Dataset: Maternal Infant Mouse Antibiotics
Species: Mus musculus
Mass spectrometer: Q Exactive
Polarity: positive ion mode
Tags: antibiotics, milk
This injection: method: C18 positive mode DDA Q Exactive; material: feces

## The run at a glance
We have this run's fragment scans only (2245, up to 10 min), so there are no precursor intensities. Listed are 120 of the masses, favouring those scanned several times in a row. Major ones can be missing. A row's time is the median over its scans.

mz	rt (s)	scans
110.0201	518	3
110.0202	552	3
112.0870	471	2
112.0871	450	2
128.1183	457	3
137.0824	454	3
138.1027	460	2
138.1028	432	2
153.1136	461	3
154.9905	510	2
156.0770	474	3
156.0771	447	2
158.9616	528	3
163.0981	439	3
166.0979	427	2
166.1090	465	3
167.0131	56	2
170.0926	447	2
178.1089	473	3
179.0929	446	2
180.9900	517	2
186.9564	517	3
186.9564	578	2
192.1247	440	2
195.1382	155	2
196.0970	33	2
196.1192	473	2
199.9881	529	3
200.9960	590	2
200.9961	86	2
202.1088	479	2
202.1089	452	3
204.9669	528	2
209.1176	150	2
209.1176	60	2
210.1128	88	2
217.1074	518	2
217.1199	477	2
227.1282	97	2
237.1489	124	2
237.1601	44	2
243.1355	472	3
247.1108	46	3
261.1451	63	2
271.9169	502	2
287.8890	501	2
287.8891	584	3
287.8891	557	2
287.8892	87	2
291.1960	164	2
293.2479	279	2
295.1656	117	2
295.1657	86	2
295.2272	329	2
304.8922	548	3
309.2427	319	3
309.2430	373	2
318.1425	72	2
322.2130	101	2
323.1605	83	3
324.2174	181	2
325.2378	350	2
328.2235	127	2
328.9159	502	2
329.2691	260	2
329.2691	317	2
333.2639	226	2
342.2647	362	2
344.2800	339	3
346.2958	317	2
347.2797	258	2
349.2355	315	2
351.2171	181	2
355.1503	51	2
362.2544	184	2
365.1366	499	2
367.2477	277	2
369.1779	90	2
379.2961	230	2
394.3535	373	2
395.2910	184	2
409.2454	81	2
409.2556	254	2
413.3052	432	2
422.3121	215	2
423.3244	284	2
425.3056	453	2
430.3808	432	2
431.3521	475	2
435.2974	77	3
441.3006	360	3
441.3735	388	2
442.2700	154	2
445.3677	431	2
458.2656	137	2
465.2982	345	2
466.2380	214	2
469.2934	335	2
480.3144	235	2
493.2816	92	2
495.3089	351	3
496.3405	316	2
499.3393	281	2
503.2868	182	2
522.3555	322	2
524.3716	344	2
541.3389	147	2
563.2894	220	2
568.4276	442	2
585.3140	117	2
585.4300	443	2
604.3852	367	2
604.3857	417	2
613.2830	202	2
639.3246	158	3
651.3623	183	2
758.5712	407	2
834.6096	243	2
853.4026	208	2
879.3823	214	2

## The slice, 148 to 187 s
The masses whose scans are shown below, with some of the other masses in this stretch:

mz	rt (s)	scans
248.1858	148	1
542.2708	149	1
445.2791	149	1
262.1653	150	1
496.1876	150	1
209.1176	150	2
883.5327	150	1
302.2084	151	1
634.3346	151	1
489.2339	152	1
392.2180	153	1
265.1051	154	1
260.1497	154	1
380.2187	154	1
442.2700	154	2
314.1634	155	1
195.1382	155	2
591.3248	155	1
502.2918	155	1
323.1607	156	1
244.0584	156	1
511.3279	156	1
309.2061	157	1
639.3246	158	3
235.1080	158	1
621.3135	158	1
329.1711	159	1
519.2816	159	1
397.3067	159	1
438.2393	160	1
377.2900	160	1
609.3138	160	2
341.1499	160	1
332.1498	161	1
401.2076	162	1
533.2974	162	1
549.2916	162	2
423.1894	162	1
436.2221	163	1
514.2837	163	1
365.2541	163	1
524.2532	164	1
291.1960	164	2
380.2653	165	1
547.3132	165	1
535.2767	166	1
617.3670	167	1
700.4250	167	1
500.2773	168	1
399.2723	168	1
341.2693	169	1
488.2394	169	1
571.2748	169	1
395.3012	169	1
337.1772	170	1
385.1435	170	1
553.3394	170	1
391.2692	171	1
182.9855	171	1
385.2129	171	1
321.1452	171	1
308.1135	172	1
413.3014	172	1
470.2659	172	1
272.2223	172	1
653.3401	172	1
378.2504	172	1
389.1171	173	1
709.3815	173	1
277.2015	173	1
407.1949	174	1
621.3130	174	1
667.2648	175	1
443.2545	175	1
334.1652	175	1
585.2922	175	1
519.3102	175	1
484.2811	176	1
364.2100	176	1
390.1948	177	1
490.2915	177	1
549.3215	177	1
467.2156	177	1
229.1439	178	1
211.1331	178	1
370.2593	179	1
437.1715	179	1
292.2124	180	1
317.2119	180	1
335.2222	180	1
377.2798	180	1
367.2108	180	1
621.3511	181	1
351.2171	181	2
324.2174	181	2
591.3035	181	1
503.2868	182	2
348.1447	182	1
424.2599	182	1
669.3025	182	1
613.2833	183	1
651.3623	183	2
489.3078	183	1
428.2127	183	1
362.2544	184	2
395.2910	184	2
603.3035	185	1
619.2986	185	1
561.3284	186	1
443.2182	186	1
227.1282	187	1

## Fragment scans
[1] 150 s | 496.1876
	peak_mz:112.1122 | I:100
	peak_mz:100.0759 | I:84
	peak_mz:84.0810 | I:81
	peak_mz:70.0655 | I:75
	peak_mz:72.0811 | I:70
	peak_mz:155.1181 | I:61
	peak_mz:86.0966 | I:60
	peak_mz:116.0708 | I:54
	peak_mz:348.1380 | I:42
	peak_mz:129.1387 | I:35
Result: Fragments with one fitting formula: 155.1181 C8H15N2O+, 129.1387 C7H17N2+, 116.0708 C5H10NO2+, 112.1122 C7H14N+, 100.0759 C5H10NO+, 86.0966 C5H12N+, 84.0810 C5H10N+, 72.0811 C4H10N+, 70.0655 C4H8N+. Tentative formulas, best first: C29H26N3O5+ 0.39.

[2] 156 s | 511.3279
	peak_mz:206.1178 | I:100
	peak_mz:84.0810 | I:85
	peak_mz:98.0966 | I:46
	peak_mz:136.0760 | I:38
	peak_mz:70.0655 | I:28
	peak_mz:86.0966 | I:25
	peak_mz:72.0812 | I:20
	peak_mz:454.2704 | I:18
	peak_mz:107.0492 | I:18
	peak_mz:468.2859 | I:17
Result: Fragments with one fitting formula: 136.0760 C8H10NO+, 107.0492 C7H7O+, 98.0966 C6H12N+, 86.0966 C5H12N+, 84.0810 C5H10N+, 72.0812 C4H10N+, 70.0655 C4H8N+.

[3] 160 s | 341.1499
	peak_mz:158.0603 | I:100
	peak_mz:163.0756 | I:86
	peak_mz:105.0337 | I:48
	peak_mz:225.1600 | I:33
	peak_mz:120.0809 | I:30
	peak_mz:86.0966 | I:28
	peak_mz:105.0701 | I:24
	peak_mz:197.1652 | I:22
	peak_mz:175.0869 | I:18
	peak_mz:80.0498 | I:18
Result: C19H21N2O4+; most likely C19H20N2O4 as [M+H]+. No structure assigned. A better scan would help confirm this.
Peak formulas, by exact mass:
  m/z 175.0869 C10H11N2O+
  m/z 163.0756 C10H11O2+
  m/z 158.0603 C10H8NO+
  m/z 120.0809 C8H10N+
  m/z 105.0701 C8H9+
  m/z 105.0337 C7H5O+
  m/z 86.0966 C5H12N+
  m/z 80.0498 C5H6N+
Ranked candidates for C19H20N2O4 [M+H]+:
  O=C(CCc1ccc(O)c(O)c1)NCCc1c[nH]c2ccc(O)cc12 (33%)
  O=C(CCc1ccc(O)c(O)c1)NCCc1c[nH]c2c(O)cccc12 (4%)
  other (63%)

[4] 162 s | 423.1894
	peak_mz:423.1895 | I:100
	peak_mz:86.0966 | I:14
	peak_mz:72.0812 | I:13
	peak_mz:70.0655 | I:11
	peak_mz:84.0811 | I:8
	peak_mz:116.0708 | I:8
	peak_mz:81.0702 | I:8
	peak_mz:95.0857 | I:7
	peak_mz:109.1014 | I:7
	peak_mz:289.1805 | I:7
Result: C22H28N2NaO5+; most likely C22H28N2O5 as [M+Na]+. No structure assigned. This ion alone may not settle the call.
Peak formulas, by exact mass:
  m/z 423.1895 precursor
  m/z 289.1805 C18H25O3+
  m/z 116.0708 C5H10NO2+
  m/z 109.1014 C8H13+
  m/z 95.0857 C7H11+
  m/z 86.0966 C5H12N+
  m/z 84.0811 C5H10N+
  m/z 81.0702 C6H9+
  m/z 72.0812 C4H10N+
  m/z 70.0655 C4H8N+

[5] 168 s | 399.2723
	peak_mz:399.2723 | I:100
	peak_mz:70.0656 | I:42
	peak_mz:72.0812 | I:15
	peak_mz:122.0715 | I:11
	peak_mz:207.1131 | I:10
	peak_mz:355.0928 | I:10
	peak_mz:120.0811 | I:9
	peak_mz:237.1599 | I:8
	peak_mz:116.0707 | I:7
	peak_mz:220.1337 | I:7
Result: Fragments with one fitting formula: 122.0715 C6H8N3+, 120.0811 C8H10N+, 116.0707 C5H10NO2+, 72.0812 C4H10N+, 70.0656 C4H8N+. Tentative formulas, best first: C18H35N6O4+ 0.20.

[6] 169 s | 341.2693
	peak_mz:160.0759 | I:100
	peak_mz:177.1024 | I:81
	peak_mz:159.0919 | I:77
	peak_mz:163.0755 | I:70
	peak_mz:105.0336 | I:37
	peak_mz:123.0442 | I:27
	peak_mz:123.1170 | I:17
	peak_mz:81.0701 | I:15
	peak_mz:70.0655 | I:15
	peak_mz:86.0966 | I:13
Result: Fragments with one fitting formula: 159.0919 C10H11N2+, 123.1170 C9H15+, 123.0442 C7H7O2+, 86.0966 C5H12N+, 81.0701 C6H9+, 70.0655 C4H8N+.

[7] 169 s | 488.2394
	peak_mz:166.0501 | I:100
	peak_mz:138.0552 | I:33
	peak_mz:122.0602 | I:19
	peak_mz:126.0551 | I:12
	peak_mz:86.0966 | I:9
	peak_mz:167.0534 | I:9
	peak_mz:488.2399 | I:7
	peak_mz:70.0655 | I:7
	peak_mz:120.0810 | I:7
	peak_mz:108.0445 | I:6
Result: Fragments with one fitting formula: 138.0552 C7H8NO2+, 126.0551 C6H8NO2+, 122.0602 C7H8NO+, 120.0810 C8H10N+, 108.0445 C6H6NO+, 86.0966 C5H12N+, 70.0655 C4H8N+. Tentative formulas, best first: C25H34N3O7+ 0.35.

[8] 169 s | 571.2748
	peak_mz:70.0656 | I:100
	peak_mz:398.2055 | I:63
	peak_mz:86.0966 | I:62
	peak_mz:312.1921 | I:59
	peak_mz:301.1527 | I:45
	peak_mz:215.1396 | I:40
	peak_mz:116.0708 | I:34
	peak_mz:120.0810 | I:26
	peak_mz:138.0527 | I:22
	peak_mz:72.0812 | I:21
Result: C27H40N4NaO8+; most likely C27H40N4O8 as [M+Na]+. No structure assigned. Likely class: Carboxylic acids and derivatives. This ion alone may not settle the call.
Peak formulas, by exact mass:
  m/z 398.2055 C20H29N3NaO4+
  m/z 312.1921 C15H26N3O4+
  m/z 301.1527 C15H22N2NaO3+
  m/z 215.1396 C10H19N2O3+
  m/z 138.0527 C5H9NNaO2+
  m/z 120.0810 C8H10N+
  m/z 116.0708 C5H10NO2+
  m/z 86.0966 C5H12N+
  m/z 72.0812 C4H10N+
  m/z 70.0656 C4H8N+

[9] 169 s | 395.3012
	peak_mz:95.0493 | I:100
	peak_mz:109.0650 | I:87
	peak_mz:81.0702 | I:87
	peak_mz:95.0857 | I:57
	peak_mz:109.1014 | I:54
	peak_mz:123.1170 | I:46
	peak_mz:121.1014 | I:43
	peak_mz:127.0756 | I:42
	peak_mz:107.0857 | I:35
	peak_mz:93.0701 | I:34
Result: Fragments with one fitting formula: 127.0756 C7H11O2+, 123.1170 C9H15+, 109.1014 C8H13+, 109.0650 C7H9O+, 107.0857 C8H11+, 95.0857 C7H11+, 95.0493 C6H7O+, 93.0701 C7H9+, 81.0702 C6H9+.

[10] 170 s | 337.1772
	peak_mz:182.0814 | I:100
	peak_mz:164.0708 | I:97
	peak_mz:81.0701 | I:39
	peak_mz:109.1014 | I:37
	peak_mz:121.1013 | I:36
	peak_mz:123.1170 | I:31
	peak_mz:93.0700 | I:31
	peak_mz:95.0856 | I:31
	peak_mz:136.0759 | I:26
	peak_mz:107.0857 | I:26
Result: C17H25N2O5+; most likely C17H24N2O5 as [M+H]+. No structure assigned. A better scan would help confirm this.
Peak formulas, by exact mass:
  m/z 182.0814 C9H12NO3+
  m/z 164.0708 C9H10NO2+
  m/z 136.0759 C8H10NO+
  m/z 123.1170 C9H15+
  m/z 109.1014 C8H13+
  m/z 107.0857 C8H11+
  m/z 95.0856 C7H11+
  m/z 93.0700 C7H9+
  m/z 81.0701 C6H9+

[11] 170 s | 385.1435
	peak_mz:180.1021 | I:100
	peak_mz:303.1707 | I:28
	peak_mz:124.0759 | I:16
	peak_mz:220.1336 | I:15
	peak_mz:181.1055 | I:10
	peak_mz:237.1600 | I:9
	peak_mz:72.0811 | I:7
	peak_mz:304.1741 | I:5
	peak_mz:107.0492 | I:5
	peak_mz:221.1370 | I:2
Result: Fragments with one fitting formula: 124.0759 C7H10NO+, 107.0492 C7H7O+, 72.0811 C4H10N+. Tentative formulas, best first: C17H25N2O6S+ 0.23.

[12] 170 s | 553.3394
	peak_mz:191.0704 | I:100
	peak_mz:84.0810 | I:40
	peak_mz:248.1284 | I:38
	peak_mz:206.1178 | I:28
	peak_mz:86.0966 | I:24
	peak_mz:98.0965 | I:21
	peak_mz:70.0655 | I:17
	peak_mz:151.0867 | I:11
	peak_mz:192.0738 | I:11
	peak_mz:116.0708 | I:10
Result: C31H45N4O5+; most likely C31H44N4O5 as [M+H]+. No structure assigned.
Peak formulas, by exact mass:
  m/z 248.1284 C14H18NO3+
  m/z 206.1178 C12H16NO2+
  m/z 191.0704 C11H11O3+
  m/z 151.0867 C8H11N2O+
  m/z 116.0708 C5H10NO2+
  m/z 98.0965 C6H12N+
  m/z 86.0966 C5H12N+
  m/z 84.0810 C5H10N+
  m/z 70.0655 C4H8N+

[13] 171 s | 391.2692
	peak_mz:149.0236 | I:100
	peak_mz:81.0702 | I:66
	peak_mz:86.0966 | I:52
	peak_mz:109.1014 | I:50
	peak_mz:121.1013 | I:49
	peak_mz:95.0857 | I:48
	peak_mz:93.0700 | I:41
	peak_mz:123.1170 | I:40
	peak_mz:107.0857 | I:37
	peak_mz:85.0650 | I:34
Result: Fragments with one fitting formula: 123.1170 C9H15+, 109.1014 C8H13+, 107.0857 C8H11+, 95.0857 C7H11+, 93.0700 C7H9+, 86.0966 C5H12N+, 85.0650 C5H9O+, 81.0702 C6H9+.

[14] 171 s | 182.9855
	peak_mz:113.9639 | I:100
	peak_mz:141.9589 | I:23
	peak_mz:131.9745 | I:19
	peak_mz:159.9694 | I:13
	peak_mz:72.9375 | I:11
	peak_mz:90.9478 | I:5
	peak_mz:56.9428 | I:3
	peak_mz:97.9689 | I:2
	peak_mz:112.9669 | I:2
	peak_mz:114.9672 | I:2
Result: Reads as inorganic or metal-containing ion.

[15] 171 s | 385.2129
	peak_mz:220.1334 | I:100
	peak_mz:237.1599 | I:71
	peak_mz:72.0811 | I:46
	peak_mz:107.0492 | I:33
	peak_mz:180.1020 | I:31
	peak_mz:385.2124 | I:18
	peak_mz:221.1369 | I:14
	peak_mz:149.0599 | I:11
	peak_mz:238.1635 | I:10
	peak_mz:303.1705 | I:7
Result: Composition C22H29N2O4+; not identified further.
Peak formulas, by exact mass:
  m/z 385.2124 precursor
  m/z 303.1705 C17H23N2O3+ (loss of C5H6O)
  m/z 237.1599 C13H21N2O2+
  m/z 220.1334 C13H18NO2+
  m/z 180.1020 C10H14NO2+
  m/z 149.0599 C9H9O2+
  m/z 107.0492 C7H7O+
  m/z 72.0811 C4H10N+

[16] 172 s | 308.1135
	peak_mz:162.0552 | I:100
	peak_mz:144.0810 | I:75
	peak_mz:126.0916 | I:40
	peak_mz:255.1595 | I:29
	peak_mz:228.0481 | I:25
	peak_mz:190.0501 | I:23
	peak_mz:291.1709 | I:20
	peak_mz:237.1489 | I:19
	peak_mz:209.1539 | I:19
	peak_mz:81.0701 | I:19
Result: Mass differences fit C6H10O4 to 162.0552. Fragments with one fitting formula: 144.0810 C10H10N+, 126.0916 C7H12NO+, 81.0701 C6H9+. Tentative formulas, best first: C15H18NO6+ 0.48.

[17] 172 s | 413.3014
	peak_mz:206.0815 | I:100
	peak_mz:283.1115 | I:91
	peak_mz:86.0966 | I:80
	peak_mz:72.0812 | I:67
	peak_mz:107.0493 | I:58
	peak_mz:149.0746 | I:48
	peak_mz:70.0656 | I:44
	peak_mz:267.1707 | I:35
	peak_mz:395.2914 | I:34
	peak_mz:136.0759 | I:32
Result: C22H41N2O5+; most likely C22H40N2O5 as [M+H]+. No structure assigned.
Peak formulas, by exact mass:
  m/z 395.2914 C22H39N2O4+ (loss of H2O)
  m/z 267.1707 C14H23N2O3+
  m/z 206.0815 C11H12NO3+
  m/z 136.0759 C8H10NO+
  m/z 107.0493 C7H7O+
  m/z 86.0966 C5H12N+
  m/z 72.0812 C4H10N+
  m/z 70.0656 C4H8N+

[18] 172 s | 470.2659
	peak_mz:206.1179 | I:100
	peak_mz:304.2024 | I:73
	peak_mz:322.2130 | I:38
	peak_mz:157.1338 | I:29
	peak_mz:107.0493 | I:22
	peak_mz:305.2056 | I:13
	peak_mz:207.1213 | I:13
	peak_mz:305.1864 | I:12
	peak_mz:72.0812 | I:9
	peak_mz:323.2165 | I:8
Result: Tentative composition C26H36N3O5+.
Peak formulas, by exact mass:
  m/z 322.2130 C17H28N3O3+
  m/z 305.1864 C17H25N2O3+
  m/z 304.2024 C17H26N3O2+
  m/z 206.1179 C12H16NO2+
  m/z 157.1338 C8H17N2O+
  m/z 107.0493 C7H7O+
  m/z 72.0812 C4H10N+
Ranked candidates for C26H35N3O5 [M+H]+:
  O=CNCCCCN(CCCNC(=O)CCc1ccc(O)cc1)C(=O)CCc1ccc(O)cc1 (in silico) (13%)
  other (87%)

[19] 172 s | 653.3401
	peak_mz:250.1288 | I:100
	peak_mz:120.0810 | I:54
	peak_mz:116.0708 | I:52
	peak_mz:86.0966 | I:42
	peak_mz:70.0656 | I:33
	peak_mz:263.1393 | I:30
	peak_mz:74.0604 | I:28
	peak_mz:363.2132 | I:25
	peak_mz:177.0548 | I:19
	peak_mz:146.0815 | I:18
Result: Tentative composition C31H49N4O11+. The call may need more than this one scan.
Peak formulas, by exact mass:
  m/z 363.2132 C16H31N2O7+
  m/z 263.1393 C14H19N2O3+
  m/z 250.1288 C10H20NO6+
  m/z 177.0548 C10H9O3+
  m/z 146.0815 C6H12NO3+
  m/z 120.0810 C8H10N+
  m/z 116.0708 C5H10NO2+
  m/z 86.0966 C5H12N+
  m/z 74.0604 C3H8NO+
  m/z 70.0656 C4H8N+

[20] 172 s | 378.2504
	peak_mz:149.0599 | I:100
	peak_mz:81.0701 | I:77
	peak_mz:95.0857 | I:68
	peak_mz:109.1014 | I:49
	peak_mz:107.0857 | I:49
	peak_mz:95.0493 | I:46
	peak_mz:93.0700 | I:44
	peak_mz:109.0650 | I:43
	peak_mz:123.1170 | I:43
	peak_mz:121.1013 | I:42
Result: C18H36NO7+; most likely C18H32O7 as [M+NH4]+. No structure assigned.
Peak formulas, by exact mass:
  m/z 149.0599 C9H9O2+
  m/z 123.1170 C9H15+
  m/z 109.1014 C8H13+
  m/z 109.0650 C7H9O+
  m/z 107.0857 C8H11+
  m/z 95.0857 C7H11+
  m/z 95.0493 C6H7O+
  m/z 93.0700 C7H9+
  m/z 81.0701 C6H9+

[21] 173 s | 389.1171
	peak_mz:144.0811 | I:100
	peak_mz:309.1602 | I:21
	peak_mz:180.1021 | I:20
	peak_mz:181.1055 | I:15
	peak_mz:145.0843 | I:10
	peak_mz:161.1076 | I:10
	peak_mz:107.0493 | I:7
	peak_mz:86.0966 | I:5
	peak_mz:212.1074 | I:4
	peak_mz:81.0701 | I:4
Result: C19H21N2O5S+; most likely C19H20N2O5S as [M+H]+. No structure assigned.
Peak formulas, by exact mass:
  m/z 309.1602 C19H21N2O2+ (loss of SO3)
  m/z 212.1074 C14H14NO+
  m/z 181.1055 C11H17S+
  m/z 180.1021 C10H14NO2+
  m/z 161.1076 C10H13N2+
  m/z 144.0811 C10H10N+
  m/z 107.0493 C7H7O+
  m/z 86.0966 C5H12N+
  m/z 81.0701 C6H9+
Ranked candidates for C19H20N2O5S [M+H]+:
  O=C(CCc1ccc(OS(=O)(=O)O)cc1)NCCc1c[nH]c2ccccc12 (in silico) (22%)
  other (78%)

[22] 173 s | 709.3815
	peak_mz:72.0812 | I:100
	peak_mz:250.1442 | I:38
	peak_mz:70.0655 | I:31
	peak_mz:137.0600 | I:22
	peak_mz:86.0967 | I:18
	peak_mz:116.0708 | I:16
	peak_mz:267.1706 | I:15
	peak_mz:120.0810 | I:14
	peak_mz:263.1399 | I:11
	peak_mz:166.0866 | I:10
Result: Fragments with one fitting formula: 166.0866 C9H12NO2+, 137.0600 C8H9O2+, 120.0810 C8H10N+, 116.0708 C5H10NO2+, 86.0967 C5H12N+, 72.0812 C4H10N+, 70.0655 C4H8N+.

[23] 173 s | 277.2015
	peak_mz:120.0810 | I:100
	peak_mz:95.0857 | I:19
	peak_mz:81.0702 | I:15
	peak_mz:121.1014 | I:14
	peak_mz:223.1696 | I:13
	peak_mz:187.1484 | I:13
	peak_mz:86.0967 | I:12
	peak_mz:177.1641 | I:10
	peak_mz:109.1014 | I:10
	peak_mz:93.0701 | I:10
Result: Mass differences fit 3 H2O to 223.1696. Fragments with one fitting formula: 120.0810 C8H10N+, 86.0967 C5H12N+.

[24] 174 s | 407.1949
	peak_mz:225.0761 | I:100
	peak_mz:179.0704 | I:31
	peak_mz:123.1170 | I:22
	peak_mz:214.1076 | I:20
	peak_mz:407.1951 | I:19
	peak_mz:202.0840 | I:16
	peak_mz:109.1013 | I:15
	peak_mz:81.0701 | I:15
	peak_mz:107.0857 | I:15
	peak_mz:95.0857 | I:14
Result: C22H28N2NaO4+; most likely C22H28N2O4 as [M+Na]+. No structure assigned. This ion alone may not settle the call.
Peak formulas, by exact mass:
  m/z 407.1951 precursor
  m/z 225.0761 C12H12NNaO2+•
  m/z 214.1076 C10H16NO4+
  m/z 202.0840 C10H13NNaO2+
  m/z 179.0704 C10H11O3+
  m/z 123.1170 C9H15+
  m/z 109.1013 C8H13+
  m/z 107.0857 C8H11+
  m/z 95.0857 C7H11+
  m/z 81.0701 C6H9+

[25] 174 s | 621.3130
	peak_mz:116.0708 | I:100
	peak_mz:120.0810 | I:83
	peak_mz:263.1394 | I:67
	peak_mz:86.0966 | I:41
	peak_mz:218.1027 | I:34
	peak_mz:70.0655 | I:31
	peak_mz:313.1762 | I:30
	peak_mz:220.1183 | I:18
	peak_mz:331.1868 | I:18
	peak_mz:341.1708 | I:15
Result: C30H45N4O10+; most likely C30H44N4O10 as [M+H]+. No structure assigned.
Peak formulas, by exact mass:
  m/z 341.1708 C16H25N2O6+
  m/z 331.1868 C15H27N2O6+
  m/z 313.1762 C15H25N2O5+
  m/z 263.1394 C14H19N2O3+
  m/z 220.1183 C9H18NO5+
  m/z 218.1027 C9H16NO5+
  m/z 120.0810 C8H10N+
  m/z 116.0708 C5H10NO2+
  m/z 86.0966 C5H12N+
  m/z 70.0655 C4H8N+
Ranked candidates for C30H44N4O10 [M+H]+:
  CC=C(NCC(=O)C(O)C(O)C(O)CO)C(=O)NC(CC(C)C)C(=O)NC(Cc1ccccc1)C(=O)N1CCCC1C(=O)O (in silico) (8%)
  CC=C(NCC(=O)C(O)C(O)C(O)CO)C(=O)NC(C(=O)NC(Cc1ccccc1)C(=O)N1CCCC1C(=O)O)C(C)CC (in silico) (6%)
  other (86%)

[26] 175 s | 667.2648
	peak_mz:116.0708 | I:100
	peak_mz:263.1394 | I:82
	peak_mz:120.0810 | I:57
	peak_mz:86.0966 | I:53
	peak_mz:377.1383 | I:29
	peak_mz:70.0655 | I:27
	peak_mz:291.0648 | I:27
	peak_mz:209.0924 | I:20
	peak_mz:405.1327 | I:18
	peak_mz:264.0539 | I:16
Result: Tentative composition C30H43N4O11S+. Likely class: Carboxylic acids and derivatives.
Peak formulas, by exact mass:
  m/z 405.1327 C16H25N2O8S+
  m/z 264.0539 C9H14NO6S+
  m/z 263.1394 C14H19N2O3+
  m/z 209.0924 C10H13N2O3+
  m/z 120.0810 C8H10N+
  m/z 116.0708 C5H10NO2+
  m/z 86.0966 C5H12N+
  m/z 70.0655 C4H8N+

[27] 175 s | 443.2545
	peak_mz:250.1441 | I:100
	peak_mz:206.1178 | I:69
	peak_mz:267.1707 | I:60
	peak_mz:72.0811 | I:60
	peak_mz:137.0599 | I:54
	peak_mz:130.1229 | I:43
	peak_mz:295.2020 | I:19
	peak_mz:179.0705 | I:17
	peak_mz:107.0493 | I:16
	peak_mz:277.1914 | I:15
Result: C25H35N2O5+; most likely C25H34N2O5 as [M+H]+. No structure assigned.
Peak formulas, by exact mass:
  m/z 295.2020 C16H27N2O3+
  m/z 277.1914 C16H25N2O2+
  m/z 267.1707 C14H23N2O3+
  m/z 250.1441 C14H20NO3+
  m/z 206.1178 C12H16NO2+
  m/z 179.0705 C10H11O3+
  m/z 137.0599 C8H9O2+
  m/z 130.1229 C7H16NO+
  m/z 107.0493 C7H7O+
  m/z 72.0811 C4H10N+

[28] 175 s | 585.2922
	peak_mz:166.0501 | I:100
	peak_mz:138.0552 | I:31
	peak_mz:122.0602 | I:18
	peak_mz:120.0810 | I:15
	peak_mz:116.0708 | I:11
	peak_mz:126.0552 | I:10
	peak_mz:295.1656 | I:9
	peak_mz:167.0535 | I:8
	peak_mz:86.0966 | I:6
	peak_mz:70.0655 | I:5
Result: Tentative composition C30H41N4O8+. This ion alone may not settle the call.
Peak formulas, by exact mass:
  m/z 295.1656 C15H23N2O4+
  m/z 166.0501 C8H8NO3+
  m/z 138.0552 C7H8NO2+
  m/z 126.0552 C6H8NO2+
  m/z 122.0602 C7H8NO+
  m/z 120.0810 C8H10N+
  m/z 116.0708 C5H10NO2+
  m/z 86.0966 C5H12N+
  m/z 70.0655 C4H8N+

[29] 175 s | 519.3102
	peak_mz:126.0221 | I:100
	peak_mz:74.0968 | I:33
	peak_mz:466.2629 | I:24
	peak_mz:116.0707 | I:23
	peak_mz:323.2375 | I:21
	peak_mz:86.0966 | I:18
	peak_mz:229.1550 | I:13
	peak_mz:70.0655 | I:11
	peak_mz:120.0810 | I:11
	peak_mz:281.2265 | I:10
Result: C25H47N2O7S+; most likely C25H43NO7S as [M+NH4]+. No structure assigned.
Peak formulas, by exact mass:
  m/z 466.2629 C25H40NO5S+ (loss of 2 H2O + NH3)
  m/z 281.2265 C21H29+
  m/z 229.1550 C11H21N2O3+
  m/z 126.0221 C2H8NO3S+
  m/z 120.0810 C8H10N+
  m/z 116.0707 C5H10NO2+
  m/z 86.0966 C5H12N+
  m/z 74.0968 C4H12N+
  m/z 70.0655 C4H8N+
Ranked candidates for C25H43NO7S [M+NH4]+:
  CC(CC(=O)NCCS(=O)(=O)O)C1CCC2C3C(O)C(O)C4CC(O)CCC4(C)C3CCC12C (in silico) (12%)
  CC(CC(=O)NCCS(=O)(=O)O)C1CCC2C3C(O)CC4CC(O)CCC4(C)C3CC(O)C12C (5%)
  other (83%)

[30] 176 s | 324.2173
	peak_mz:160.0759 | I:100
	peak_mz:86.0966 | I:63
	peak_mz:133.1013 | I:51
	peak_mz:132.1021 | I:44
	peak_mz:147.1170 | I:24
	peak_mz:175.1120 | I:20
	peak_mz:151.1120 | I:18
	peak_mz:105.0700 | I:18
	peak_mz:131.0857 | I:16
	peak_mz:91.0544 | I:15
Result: Likely JA-L-Ile, CCC=CCC1C(=O)CCC1CC(=O)NC(C(=O)O)C(C)CC or a close isomer (C18H29NO4, [M+H]+).
Peak formulas, by exact mass:
  m/z 175.1120 C12H15O+
  m/z 160.0759 C10H10NO+
  m/z 151.1120 C10H15O+
  m/z 147.1170 C11H15+
  m/z 133.1013 C10H13+
  m/z 132.1021 C6H14NO2+
  m/z 131.0857 C10H11+
  m/z 105.0700 C8H9+
  m/z 91.0544 C7H7+
  m/z 86.0966 C5H12N+
Ranked candidates for C18H29NO4 [M+H]+:
  JA-L-Ile, CCC=CCC1C(=O)CCC1CC(=O)NC(C(=O)O)C(C)CC (44%)
  CCC=CCC1C(=O)CCC1CC(=O)NC(CC(C)C)C(=O)O (19%)
  other (37%)

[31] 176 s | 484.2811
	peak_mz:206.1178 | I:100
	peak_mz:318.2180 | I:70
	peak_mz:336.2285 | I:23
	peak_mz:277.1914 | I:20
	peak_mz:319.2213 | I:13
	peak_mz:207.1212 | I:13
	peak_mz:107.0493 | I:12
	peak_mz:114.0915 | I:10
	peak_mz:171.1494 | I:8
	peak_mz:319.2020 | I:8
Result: [M+H]+ of C27H37N3O5; best candidate, uncertain: CC(=O)NCCCCN(CCCNC(=O)CCc1ccc(O)cc1)C(=O)CCc1ccc(O)cc1. Likely class: Phenols.
Peak formulas, by exact mass:
  m/z 336.2285 C18H30N3O3+
  m/z 319.2020 C18H27N2O3+
  m/z 318.2180 C18H28N3O2+
  m/z 277.1914 C16H25N2O2+
  m/z 206.1178 C12H16NO2+
  m/z 171.1494 C9H19N2O+
  m/z 114.0915 C6H12NO+
  m/z 107.0493 C7H7O+
Ranked candidates for C27H37N3O5 [M+H]+:
  CC(=O)NCCCCN(CCCNC(=O)CCc1ccc(O)cc1)C(=O)CCc1ccc(O)cc1 (66%)
  other (34%)

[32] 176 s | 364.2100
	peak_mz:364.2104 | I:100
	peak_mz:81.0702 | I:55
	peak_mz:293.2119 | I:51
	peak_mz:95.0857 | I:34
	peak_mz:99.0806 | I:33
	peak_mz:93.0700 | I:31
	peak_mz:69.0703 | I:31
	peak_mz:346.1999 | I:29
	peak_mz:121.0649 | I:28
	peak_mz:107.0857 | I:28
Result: Tentative composition C18H31NNaO5+. A better scan would help confirm this.
Peak formulas, by exact mass:
  m/z 364.2104 precursor
  m/z 346.1999 C18H29NNaO4+ (loss of H2O)
  m/z 293.2119 C18H29O3+ (loss of H2NNaO2)
  m/z 121.0649 C8H9O+
  m/z 107.0857 C8H11+
  m/z 99.0806 C6H11O+
  m/z 95.0857 C7H11+
  m/z 93.0700 C7H9+
  m/z 81.0702 C6H9+
  m/z 69.0703 C5H9+

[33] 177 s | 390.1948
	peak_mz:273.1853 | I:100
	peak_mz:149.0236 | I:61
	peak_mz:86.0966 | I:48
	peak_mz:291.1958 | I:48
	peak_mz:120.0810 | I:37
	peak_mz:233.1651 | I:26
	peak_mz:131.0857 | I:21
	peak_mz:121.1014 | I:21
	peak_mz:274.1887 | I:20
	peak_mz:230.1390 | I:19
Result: Fragments with one fitting formula: 131.0857 C10H11+, 120.0810 C8H10N+, 86.0966 C5H12N+. Tentative formulas, best first: C21H29ClN3O2+ 0.20.

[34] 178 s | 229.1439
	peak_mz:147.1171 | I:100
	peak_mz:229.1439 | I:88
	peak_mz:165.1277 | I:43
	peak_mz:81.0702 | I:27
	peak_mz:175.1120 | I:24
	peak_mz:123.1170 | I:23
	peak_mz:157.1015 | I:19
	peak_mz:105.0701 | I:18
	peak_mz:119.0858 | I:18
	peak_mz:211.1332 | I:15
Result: Tentative: FA 12:2;O2 (C12H20O4, [M+H]+).
Peak formulas, by exact mass:
  m/z 229.1439 precursor
  m/z 175.1120 C12H15O+ (loss of 3 H2O)
  m/z 165.1277 C11H17O+ (loss of CH2O2 + H2O)
  m/z 157.1015 C12H13+
  m/z 147.1171 C11H15+
  m/z 123.1170 C9H15+
  m/z 119.0858 C9H11+
  m/z 105.0701 C8H9+
  m/z 81.0702 C6H9+

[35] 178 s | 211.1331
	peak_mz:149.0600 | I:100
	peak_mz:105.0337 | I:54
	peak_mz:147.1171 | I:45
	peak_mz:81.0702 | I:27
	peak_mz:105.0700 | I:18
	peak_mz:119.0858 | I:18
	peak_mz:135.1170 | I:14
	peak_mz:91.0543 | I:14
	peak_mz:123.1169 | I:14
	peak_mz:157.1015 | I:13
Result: Comes out with scan 34, and together they fit one molecule, C12H20O4, as [M+H]+ there and [M+H-H2O]+ here. So this ion is probably C12H19O3+.
Peak formulas, by exact mass:
  m/z 157.1015 C12H13+ (loss of 3 H2O)
  m/z 149.0600 C9H9O2+
  m/z 147.1171 C11H15+ (loss of CH2O2 + H2O)
  m/z 135.1170 C10H15+ (loss of C2H4O3)
  m/z 123.1169 C9H15+ (loss of C3H4O3)
  m/z 119.0858 C9H11+ (loss of C3H8O3)
  m/z 105.0700 C8H9+
  m/z 105.0337 C7H5O+
  m/z 91.0543 C7H7+
  m/z 81.0702 C6H9+

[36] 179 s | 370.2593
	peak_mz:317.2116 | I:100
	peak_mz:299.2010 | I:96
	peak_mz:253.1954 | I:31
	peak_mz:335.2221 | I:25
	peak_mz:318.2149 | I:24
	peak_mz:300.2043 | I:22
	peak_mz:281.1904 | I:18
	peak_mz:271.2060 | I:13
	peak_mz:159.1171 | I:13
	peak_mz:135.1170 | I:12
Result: C20H36NO5+; most likely C20H32O5 as [M+NH4]+. No structure assigned.
Peak formulas, by exact mass:
  m/z 335.2221 C20H31O4+ (loss of H2O + NH3)
  m/z 317.2116 C20H29O3+ (loss of 2 H2O + NH3)
  m/z 299.2010 C20H27O2+
  m/z 281.1904 C20H25O+
  m/z 271.2060 C19H27O+
  m/z 253.1954 C19H25+
  m/z 159.1171 C12H15+
  m/z 135.1170 C10H15+

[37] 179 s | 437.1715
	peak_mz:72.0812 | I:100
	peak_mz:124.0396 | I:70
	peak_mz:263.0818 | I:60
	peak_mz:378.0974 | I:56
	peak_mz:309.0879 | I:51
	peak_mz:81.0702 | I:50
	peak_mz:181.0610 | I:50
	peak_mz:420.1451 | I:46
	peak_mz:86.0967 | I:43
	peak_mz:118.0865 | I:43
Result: Tentative composition C24H25N2O6+.
Peak formulas, by exact mass:
  m/z 420.1451 C24H22NO6+ (loss of NH3)
  m/z 378.0974 C21H16NO6+ (loss of C3H9N)
  m/z 309.0879 C17H13N2O4+
  m/z 263.0818 C16H11N2O2+
  m/z 181.0610 C8H9N2O3+
  m/z 124.0396 C6H6NO2+
  m/z 118.0865 C5H12NO2+
  m/z 86.0967 C5H12N+
  m/z 81.0702 C6H9+
  m/z 72.0812 C4H10N+
Ranked candidates for C24H24N2O6 [M+H]+:
  O=C1C(=Cc2ccc3c(c2)OCO3)Oc2c1ccc1c2CN(CCN2CCOCC2)CO1 (19%)
  other (81%)

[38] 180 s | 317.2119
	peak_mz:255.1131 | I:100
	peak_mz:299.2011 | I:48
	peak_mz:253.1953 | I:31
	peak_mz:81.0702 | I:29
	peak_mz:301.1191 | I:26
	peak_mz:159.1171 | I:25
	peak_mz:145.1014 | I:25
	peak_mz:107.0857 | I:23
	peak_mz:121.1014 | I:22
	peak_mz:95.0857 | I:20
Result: Comes out with scan 36, and the two masses fit one molecule, C20H32O5, as [M+NH4]+ there and [M+H-2H2O]+ here. Going by this scan only: Mass differences fit H2O to 299.2011, CH2O2 + H2O to 253.1953. Fragments with one fitting formula: 159.1171 C12H15+, 145.1014 C11H13+, 107.0857 C8H11+, 95.0857 C7H11+, 81.0702 C6H9+.

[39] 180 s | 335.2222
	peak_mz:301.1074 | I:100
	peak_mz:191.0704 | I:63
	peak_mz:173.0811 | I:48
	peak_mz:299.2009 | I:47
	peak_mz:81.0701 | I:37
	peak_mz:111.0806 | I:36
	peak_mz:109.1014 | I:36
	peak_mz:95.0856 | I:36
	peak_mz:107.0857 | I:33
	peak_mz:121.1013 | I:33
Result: Elutes with scan 36, and the two masses fit one molecule, C20H32O5, as [M+NH4]+ there and [M+H-H2O]+ here. That would make the ion C20H31O4+.
Peak formulas, by exact mass:
  m/z 299.2009 C20H27O2+ (loss of 2 H2O)
  m/z 191.0704 C11H11O3+
  m/z 173.0811 C8H13O4+
  m/z 111.0806 C7H11O+
  m/z 109.1014 C8H13+
  m/z 107.0857 C8H11+
  m/z 95.0856 C7H11+
  m/z 81.0701 C6H9+

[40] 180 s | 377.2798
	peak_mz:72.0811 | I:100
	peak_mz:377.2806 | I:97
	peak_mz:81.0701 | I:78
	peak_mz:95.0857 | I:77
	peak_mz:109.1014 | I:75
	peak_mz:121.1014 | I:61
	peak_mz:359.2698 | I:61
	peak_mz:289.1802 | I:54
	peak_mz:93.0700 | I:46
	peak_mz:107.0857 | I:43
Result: Tentative composition C22H37N2O3+. This ion alone may not settle the call.
Peak formulas, by exact mass:
  m/z 377.2806 precursor
  m/z 359.2698 C22H35N2O2+ (loss of H2O)
  m/z 289.1802 C18H25O3+ (loss of C4H12N2)
  m/z 109.1014 C8H13+
  m/z 107.0857 C8H11+
  m/z 95.0857 C7H11+
  m/z 93.0700 C7H9+
  m/z 81.0701 C6H9+
  m/z 72.0811 C4H10N+

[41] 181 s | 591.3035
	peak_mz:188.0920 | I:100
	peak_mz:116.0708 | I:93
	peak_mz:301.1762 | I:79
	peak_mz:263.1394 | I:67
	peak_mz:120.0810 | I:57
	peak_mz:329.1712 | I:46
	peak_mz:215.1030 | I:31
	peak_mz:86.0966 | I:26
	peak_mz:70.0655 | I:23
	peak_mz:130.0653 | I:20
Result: C29H43N4O9+; most likely C29H42N4O9 as [M+H]+. No structure assigned. Likely class: Carboxylic acids and derivatives.
Peak formulas, by exact mass:
  m/z 329.1712 C15H25N2O6+
  m/z 301.1762 C14H25N2O5+
  m/z 263.1394 C14H19N2O3+
  m/z 215.1030 C9H15N2O4+
  m/z 188.0920 C8H14NO4+
  m/z 130.0653 C9H8N+
  m/z 120.0810 C8H10N+
  m/z 116.0708 C5H10NO2+
  m/z 86.0966 C5H12N+
  m/z 70.0655 C4H8N+

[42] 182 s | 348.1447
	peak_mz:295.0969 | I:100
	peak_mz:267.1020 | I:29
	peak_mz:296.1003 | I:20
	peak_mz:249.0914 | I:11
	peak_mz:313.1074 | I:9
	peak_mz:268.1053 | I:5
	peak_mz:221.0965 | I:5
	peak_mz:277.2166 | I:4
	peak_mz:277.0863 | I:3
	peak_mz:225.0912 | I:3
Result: C18H22NO6+; most likely C18H18O6 as [M+NH4]+. No structure assigned.
Peak formulas, by exact mass:
  m/z 313.1074 C18H17O5+ (loss of H2O + NH3)
  m/z 295.0969 C18H15O4+ (loss of 2 H2O + NH3)
  m/z 267.1020 C17H15O3+
  m/z 249.0914 C17H13O2+
  m/z 221.0965 C16H13O+
Ranked candidates for C18H18O6 [M+NH4]+:
  O=C(O)CCc1ccc(O)c(-c2cc(CCC(=O)O)ccc2O)c1 (21%)
  2,2-bis(3-hydroxyphenyl)hexanedioic acid, O=C(O)CCCC(C(=O)O)(c1cccc(O)c1)c1cccc(O)c1 (5%)
  other (74%)

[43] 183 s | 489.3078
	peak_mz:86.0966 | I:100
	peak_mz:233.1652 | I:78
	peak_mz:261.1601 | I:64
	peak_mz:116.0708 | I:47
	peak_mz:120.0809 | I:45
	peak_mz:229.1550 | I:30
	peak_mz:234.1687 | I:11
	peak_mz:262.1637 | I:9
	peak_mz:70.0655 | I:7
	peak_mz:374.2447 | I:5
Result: C26H41N4O5+; most likely C26H40N4O5 as [M+H]+. No structure assigned.
Peak formulas, by exact mass:
  m/z 374.2447 C21H32N3O3+
  m/z 261.1601 C15H21N2O2+
  m/z 233.1652 C14H21N2O+
  m/z 229.1550 C11H21N2O3+
  m/z 120.0809 C8H10N+
  m/z 116.0708 C5H10NO2+
  m/z 86.0966 C5H12N+
  m/z 70.0655 C4H8N+
Ranked candidates for C26H40N4O5 [M+H]+:
  CCC(C)C(N)C(=O)NC(Cc1ccccc1)C(=O)NC(C(=O)N1CCCC1C(=O)O)C(C)CC (in silico) (9%)
  CCC(C)C(N)C(=O)NC(Cc1ccccc1)C(=O)NC(CC(C)C)C(=O)N1CCCC1C(=O)O (in silico) (3%)
  CCC(C)C(NC(=O)C(Cc1ccccc1)NC(=O)C(N)CC(C)C)C(=O)N1CCCC1C(=O)O (in silico) (3%)
  other (85%)

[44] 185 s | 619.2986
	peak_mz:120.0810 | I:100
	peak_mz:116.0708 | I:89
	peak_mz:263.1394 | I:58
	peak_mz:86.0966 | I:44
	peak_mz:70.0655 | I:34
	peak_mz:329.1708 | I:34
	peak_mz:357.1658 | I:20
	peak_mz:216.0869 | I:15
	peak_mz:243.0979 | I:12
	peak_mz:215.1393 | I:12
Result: Fragments with one fitting formula: 120.0810 C8H10N+, 116.0708 C5H10NO2+, 86.0966 C5H12N+, 70.0655 C4H8N+. Tentative formulas, best first: C30H43N4O10+ 0.18.

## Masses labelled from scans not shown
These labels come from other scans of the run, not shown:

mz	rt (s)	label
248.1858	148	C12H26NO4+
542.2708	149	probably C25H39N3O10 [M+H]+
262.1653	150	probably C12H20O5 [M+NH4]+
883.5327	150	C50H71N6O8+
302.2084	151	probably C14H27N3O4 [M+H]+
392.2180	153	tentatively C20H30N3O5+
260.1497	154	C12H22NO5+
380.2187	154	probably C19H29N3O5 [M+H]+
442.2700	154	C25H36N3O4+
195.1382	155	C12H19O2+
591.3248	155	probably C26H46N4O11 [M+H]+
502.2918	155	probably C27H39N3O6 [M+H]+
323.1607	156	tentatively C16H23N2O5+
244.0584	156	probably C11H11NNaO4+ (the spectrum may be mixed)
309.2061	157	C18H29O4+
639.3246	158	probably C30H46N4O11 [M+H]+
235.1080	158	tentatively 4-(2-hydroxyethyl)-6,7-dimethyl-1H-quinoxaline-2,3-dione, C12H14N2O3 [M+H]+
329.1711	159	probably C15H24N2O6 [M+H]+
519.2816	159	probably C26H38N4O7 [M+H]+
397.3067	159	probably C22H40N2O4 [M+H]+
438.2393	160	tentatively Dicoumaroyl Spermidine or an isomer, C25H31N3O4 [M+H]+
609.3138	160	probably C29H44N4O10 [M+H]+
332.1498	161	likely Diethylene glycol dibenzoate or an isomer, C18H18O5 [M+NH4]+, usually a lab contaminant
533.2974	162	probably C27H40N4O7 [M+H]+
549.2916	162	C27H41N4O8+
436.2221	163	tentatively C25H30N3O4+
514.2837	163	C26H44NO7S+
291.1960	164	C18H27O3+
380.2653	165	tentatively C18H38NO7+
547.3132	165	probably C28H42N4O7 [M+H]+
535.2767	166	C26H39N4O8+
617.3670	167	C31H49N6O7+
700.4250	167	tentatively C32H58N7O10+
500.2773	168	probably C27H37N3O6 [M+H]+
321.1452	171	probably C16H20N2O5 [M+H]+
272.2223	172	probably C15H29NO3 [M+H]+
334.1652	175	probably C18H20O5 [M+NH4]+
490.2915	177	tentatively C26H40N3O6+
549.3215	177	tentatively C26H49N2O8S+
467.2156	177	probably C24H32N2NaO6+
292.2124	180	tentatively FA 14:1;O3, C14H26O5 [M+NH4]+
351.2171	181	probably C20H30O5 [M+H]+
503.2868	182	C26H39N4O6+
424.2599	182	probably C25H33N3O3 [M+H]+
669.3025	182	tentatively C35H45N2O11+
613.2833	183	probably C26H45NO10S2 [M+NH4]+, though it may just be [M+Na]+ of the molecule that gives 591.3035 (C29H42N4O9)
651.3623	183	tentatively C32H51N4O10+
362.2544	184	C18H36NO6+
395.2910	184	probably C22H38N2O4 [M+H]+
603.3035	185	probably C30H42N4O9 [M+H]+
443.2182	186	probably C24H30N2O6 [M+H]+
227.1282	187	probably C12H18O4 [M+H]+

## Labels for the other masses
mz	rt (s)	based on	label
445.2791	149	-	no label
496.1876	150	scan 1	no label
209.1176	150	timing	probably [M+H-2H2O]+ of the molecule that gives 262.1653 (C12H20O5)
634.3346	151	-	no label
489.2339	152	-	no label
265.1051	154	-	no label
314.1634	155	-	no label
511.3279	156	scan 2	no label
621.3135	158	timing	probably [M+H-H2O]+ of the molecule that gives 639.3246 (C30H46N4O11)
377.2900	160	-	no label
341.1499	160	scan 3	probably C19H20N2O4 [M+H]+
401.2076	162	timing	probably [M+H]+ of the molecule that gives 423.1894 (C22H28N2O5)
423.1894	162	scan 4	probably C22H28N2O5 [M+Na]+
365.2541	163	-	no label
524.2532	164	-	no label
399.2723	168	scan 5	no label
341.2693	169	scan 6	no label
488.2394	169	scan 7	no label
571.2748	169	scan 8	probably C27H40N4O8 [M+Na]+
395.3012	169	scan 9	no label
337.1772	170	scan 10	probably C17H24N2O5 [M+H]+
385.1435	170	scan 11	no label
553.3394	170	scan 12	probably C31H44N4O5 [M+H]+
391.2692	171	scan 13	no label
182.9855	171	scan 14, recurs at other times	probably an inorganic or metal-containing ion (perhaps background, or a peak's tail)
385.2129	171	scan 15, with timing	probably [M+H]+ of the molecule that gives 407.1949 (C22H28N2O4)
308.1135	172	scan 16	no label
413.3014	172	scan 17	probably C22H40N2O5 [M+H]+
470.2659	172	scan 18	tentatively C26H36N3O5+
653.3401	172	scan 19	tentatively C31H49N4O11+
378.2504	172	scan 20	probably C18H32O7 [M+NH4]+
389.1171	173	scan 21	probably C19H20N2O5S [M+H]+
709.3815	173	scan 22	no label
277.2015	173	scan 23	no label
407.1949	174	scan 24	probably C22H28N2O4 [M+Na]+
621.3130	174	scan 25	probably C30H44N4O10 [M+H]+
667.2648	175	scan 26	tentatively C30H43N4O11S+
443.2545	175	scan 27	probably C25H34N2O5 [M+H]+
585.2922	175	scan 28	tentatively C30H41N4O8+
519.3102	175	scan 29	probably C25H43NO7S [M+NH4]+
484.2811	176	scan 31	tentatively CC(=O)NCCCCN(CCCNC(=O)CCc1ccc(O)cc1)C(=O)CCc1ccc(O)cc1, C27H37N3O5 [M+H]+
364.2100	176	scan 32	tentatively C18H31NNaO5+
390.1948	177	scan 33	no label
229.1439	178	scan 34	tentatively FA 12:2;O2 or an isomer, C12H20O4 [M+H]+
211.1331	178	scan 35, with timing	probably [M+H-H2O]+ of the molecule that gives 229.1439 (tentatively FA 12:2;O2 or an isomer)
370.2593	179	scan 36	probably C20H32O5 [M+NH4]+
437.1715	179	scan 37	tentatively C24H25N2O6+
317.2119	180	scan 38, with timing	probably [M+H-2H2O]+ of the molecule that gives 370.2593 (C20H32O5)
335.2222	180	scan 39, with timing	probably [M+H-H2O]+ of the molecule that gives 370.2593 (C20H32O5)
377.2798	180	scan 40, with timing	probably [M+H-H2O]+ of the molecule that gives 395.2910 (C22H38N2O4)
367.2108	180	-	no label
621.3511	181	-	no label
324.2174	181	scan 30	likely JA-L-Ile or an isomer, C18H29NO4 [M+H]+
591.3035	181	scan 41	probably C29H42N4O9 [M+H]+
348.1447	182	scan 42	probably C18H18O6 [M+NH4]+
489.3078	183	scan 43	probably C26H40N4O5 [M+H]+
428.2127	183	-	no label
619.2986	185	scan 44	no label
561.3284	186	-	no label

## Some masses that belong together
- At 150 s, 2 masses probably come from one molecule, C12H20O5: 262.1653 [M+NH4]+ and 209.1176 [M+H-2H2O]+.
- At 158 s, 2 masses probably come from one molecule, C30H46N4O11: 639.3246 [M+H]+ and 621.3135 [M+H-H2O]+.
- At 162 s, 2 masses probably come from one molecule, C22H28N2O5: 423.1894 [M+Na]+ and 401.2076 [M+H]+.
- At 174 s, 2 masses probably come from one molecule, C22H28N2O4: 407.1949 [M+Na]+ and 385.2129 [M+H]+.
- At 178 s, 2 masses probably come from one molecule, tentatively FA 12:2;O2 or an isomer (C12H20O4): 229.1439 [M+H]+ and 211.1331 [M+H-H2O]+.
- At 179 s, 3 masses probably come from one molecule, C20H32O5: 370.2593 [M+NH4]+, 335.2222 [M+H-H2O]+ and 317.2119 [M+H-2H2O]+.
- At 184 s, 2 masses probably come from one molecule, C22H38N2O4: 395.2910 [M+H]+ and 377.2798 [M+H-H2O]+.